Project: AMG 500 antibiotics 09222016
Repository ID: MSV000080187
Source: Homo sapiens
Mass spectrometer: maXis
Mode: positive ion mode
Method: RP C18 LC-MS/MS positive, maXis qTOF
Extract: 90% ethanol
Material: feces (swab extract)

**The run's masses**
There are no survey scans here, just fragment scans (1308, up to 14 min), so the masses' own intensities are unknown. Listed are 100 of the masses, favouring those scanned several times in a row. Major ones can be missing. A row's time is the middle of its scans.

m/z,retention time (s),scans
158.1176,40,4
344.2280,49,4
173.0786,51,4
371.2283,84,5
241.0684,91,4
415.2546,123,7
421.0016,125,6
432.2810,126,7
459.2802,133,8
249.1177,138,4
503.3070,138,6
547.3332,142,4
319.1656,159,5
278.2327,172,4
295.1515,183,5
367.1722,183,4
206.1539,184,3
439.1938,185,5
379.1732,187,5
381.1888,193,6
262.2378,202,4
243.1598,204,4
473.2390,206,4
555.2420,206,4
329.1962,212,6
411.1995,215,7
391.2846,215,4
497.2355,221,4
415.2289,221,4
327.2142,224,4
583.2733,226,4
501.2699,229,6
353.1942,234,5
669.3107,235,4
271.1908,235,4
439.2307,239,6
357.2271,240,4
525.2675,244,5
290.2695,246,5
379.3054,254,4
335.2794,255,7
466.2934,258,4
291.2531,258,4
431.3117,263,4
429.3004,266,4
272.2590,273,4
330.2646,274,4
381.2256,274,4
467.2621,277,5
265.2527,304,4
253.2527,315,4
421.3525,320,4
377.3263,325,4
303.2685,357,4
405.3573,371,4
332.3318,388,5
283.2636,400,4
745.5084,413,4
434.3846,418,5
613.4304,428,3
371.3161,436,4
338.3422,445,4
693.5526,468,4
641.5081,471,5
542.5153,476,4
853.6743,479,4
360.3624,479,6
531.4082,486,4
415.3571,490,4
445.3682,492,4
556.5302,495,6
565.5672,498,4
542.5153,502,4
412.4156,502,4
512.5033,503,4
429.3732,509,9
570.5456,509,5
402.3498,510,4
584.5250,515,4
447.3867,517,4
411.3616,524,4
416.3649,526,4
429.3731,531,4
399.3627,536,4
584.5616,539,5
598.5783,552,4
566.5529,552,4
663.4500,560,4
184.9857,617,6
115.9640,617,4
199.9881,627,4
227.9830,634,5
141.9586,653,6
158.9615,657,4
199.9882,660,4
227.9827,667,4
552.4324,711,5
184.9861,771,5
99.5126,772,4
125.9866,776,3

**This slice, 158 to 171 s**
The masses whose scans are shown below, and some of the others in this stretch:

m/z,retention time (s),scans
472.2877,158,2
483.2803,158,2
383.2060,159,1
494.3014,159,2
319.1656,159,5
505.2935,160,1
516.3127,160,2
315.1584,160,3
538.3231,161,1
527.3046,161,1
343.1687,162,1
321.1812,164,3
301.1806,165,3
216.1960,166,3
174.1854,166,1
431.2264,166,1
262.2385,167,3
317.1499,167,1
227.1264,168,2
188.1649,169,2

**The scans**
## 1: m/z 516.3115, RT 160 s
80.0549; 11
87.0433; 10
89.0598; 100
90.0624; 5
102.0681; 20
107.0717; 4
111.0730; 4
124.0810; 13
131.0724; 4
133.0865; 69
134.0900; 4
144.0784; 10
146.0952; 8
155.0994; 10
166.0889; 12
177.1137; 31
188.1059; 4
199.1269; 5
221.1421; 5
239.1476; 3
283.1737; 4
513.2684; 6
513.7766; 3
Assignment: Small ions: 133.0865 C6H13O3+, 89.0598 C4H9O2+, 87.0433 C4H7O2+. Formula: undetermined. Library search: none.

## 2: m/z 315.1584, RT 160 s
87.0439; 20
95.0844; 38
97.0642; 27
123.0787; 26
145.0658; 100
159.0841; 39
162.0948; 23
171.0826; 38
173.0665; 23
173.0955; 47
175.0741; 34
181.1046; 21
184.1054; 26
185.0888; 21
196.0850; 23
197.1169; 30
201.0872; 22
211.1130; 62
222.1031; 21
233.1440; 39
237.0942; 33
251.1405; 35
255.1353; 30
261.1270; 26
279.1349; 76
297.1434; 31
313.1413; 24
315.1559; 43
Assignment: The ion is C19H23O4+. A better scan would help confirm this.

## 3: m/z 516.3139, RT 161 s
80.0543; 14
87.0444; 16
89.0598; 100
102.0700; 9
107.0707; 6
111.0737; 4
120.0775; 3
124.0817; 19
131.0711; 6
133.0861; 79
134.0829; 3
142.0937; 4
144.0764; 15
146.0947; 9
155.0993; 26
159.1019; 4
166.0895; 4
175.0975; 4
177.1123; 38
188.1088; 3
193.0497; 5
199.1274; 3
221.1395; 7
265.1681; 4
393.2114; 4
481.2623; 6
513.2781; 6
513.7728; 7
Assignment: Small ions: 133.0861 C6H13O3+, 131.0711 C6H11O3+, 107.0707 C4H11O3+, 89.0598 C4H9O2+, 87.0444 C4H7O2+. Formula: undetermined. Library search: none.

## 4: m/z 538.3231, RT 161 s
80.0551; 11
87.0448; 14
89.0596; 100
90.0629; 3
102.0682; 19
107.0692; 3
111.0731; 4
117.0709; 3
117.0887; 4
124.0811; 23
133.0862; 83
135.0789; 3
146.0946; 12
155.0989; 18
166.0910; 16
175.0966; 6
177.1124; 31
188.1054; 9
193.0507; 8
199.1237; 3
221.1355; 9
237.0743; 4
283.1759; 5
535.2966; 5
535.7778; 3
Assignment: Small ions: 133.0862 C6H13O3+, 89.0596 C4H9O2+, 87.0448 C4H7O2+. Formula: undetermined. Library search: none.

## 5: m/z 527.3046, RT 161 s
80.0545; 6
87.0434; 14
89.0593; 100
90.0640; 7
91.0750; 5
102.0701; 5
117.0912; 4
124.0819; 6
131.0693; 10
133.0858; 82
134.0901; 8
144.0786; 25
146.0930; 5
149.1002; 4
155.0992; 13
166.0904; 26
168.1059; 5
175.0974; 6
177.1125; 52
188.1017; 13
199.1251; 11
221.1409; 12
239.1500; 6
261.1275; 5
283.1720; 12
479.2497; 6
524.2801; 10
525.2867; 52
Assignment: Small ions: 91.0750 C4H11O2+, 89.0593 C4H9O2+, 87.0434 C4H7O2+. Formula: undetermined. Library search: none.

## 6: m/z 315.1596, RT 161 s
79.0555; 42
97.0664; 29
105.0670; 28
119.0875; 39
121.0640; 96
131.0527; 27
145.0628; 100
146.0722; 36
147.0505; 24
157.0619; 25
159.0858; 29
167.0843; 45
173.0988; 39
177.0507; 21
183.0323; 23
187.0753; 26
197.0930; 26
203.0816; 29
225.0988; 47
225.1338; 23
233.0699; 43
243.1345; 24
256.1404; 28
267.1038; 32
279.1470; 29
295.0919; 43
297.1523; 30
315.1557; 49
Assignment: Likely formula C19H22O4 ([M+H]+, ion C19H23O4+). Much of the strong signal is not assigned to this ion.

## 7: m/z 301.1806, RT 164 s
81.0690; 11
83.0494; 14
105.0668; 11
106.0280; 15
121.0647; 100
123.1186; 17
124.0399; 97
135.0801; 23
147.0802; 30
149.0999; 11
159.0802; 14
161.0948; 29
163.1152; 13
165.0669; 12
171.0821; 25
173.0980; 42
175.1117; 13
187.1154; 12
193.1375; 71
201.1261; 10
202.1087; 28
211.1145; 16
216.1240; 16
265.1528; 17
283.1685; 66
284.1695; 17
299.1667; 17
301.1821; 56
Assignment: Mass differences fit H2O to 283.1685. Small ions: 83.0494 C5H7O+, 81.0690 C6H9+. Formula: undetermined. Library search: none.

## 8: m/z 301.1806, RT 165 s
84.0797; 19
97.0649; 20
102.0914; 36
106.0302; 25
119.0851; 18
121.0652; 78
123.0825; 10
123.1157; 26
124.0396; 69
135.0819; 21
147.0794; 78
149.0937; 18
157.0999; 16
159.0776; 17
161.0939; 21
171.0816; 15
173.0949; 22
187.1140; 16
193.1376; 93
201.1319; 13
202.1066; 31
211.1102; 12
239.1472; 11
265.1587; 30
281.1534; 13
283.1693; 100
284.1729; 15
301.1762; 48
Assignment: Mass differences fit H2O to 283.1693, 2 H2O to 265.1587. Small ions: 121.0652 C8H9O+, 119.0851 C9H11+, 97.0649 C6H9O+, 84.0797 C5H10N+. Formula: undetermined. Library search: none.

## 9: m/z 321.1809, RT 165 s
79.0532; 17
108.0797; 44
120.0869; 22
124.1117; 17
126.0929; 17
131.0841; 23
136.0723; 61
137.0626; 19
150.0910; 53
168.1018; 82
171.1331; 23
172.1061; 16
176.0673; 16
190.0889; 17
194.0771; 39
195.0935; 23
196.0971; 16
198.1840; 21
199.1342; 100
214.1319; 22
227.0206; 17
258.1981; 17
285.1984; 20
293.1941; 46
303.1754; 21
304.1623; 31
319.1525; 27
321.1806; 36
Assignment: Likely formula C17H24N2O4 ([M+H]+, ion C17H25N2O4+).

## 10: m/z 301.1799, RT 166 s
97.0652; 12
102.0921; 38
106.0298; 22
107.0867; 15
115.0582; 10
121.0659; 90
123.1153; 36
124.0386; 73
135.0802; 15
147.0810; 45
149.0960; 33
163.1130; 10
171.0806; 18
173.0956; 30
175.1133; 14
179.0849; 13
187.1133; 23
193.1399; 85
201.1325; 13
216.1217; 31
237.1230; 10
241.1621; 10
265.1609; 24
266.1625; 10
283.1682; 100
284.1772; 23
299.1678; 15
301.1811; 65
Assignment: Likely formula C19H24O3 ([M+H]+, ion C19H25O3+).

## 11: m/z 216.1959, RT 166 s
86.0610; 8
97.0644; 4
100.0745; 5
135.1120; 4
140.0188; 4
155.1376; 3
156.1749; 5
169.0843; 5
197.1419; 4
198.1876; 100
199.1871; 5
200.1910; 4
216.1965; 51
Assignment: The ion is C12H26NO2+. A better scan would help confirm this.

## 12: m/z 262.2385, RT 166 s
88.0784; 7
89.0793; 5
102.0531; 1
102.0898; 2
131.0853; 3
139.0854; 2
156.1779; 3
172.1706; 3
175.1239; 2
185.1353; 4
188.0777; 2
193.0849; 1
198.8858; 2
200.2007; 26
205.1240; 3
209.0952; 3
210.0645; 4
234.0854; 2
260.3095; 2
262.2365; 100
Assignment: Best ion formula, uncertain: C14H32NO3+. A better scan would help confirm this.

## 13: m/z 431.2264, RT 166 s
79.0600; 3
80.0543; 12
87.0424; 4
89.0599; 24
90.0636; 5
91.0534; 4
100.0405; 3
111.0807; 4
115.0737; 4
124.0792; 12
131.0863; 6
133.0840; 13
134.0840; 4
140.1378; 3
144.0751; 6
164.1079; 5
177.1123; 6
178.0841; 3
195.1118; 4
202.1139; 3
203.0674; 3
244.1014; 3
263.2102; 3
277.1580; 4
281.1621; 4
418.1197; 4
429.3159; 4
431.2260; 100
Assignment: Best ion formula, uncertain: C19H36NaO9+. Another ion of the same compound would help confirm this.

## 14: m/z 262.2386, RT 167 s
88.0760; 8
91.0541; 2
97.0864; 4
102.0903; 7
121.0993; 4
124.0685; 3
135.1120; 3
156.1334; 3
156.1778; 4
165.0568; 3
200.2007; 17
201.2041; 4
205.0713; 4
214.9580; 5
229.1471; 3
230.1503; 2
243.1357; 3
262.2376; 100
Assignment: Best ion formula, uncertain: C14H32NO3+. A better scan would help confirm this.

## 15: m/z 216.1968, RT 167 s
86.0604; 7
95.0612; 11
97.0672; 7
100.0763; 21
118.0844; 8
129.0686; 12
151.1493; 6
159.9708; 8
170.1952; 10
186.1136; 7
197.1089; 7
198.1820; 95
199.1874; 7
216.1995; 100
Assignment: Small ions: 100.0763 C5H10NO+, 86.0604 C4H8NO+. Formula: undetermined. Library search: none.

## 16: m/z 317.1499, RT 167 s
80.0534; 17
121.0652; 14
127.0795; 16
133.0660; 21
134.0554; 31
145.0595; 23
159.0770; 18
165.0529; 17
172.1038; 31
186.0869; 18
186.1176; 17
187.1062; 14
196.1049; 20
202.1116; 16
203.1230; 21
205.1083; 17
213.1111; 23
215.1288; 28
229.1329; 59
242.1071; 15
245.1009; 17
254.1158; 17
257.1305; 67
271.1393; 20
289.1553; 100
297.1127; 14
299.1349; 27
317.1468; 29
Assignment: Likely formula C17H20N2O4 ([M+H]+, ion C17H21N2O4+).

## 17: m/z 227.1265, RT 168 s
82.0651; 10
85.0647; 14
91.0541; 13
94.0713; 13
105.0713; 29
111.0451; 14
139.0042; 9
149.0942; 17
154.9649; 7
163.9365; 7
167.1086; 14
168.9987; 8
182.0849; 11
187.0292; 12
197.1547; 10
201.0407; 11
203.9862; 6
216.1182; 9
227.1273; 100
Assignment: Small ions: 91.0541 C7H7+, 82.0651 C5H8N+. Formula: undetermined. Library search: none.

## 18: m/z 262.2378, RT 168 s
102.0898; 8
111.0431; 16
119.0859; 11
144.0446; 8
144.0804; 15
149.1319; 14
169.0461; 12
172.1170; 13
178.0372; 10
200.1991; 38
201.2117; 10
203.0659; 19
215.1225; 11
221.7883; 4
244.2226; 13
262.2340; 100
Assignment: Formula: undetermined. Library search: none.

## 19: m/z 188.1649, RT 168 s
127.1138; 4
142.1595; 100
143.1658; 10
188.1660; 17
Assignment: Likely formula C10H21NO2 ([M+H]+, ion C10H22NO2+). A better scan would help confirm this.
Fragment ions:
- m/z 188.1660 C10H22NO2+ precursor
- m/z 142.1595 C9H20N+

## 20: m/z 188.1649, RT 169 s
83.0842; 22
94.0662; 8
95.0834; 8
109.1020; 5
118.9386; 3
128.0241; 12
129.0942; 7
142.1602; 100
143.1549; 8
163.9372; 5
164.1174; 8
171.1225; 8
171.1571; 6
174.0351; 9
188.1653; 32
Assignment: The ion is C10H22NO2+. A better scan would help confirm this.

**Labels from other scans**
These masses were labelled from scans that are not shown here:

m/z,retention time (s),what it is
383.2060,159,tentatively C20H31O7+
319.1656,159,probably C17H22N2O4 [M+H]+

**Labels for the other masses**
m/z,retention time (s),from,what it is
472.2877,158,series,"likely an ethoxylated polymer, one of a series 44.026 Da apart in neutral mass"
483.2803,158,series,"likely an ethoxylated polymer, one of a series 44.026 Da apart in neutral mass"
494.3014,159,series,"likely an ethoxylated polymer, one of a series 44.026 Da apart in neutral mass"
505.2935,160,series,"likely an ethoxylated polymer, one of a series 44.026 Da apart in neutral mass"
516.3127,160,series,"likely an ethoxylated polymer, one of a series 44.026 Da apart in neutral mass"
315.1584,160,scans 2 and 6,probably C19H22O4 [M+H]+ (the spectrum may be mixed)
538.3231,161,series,"likely an ethoxylated polymer, one of a series 44.026 Da apart in neutral mass"
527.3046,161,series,"likely an ethoxylated polymer, one of a series 44.026 Da apart in neutral mass"
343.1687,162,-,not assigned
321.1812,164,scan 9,probably C17H24N2O4 [M+H]+
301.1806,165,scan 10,probably C19H24O3 [M+H]+
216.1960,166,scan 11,probably C12H26NO2+
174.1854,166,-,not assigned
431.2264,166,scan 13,tentatively C19H36NaO9+
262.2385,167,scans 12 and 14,tentatively C14H32NO3+
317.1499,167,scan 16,probably C17H20N2O4 [M+H]+
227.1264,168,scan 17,not assigned
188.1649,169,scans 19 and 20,probably C10H21NO2 [M+H]+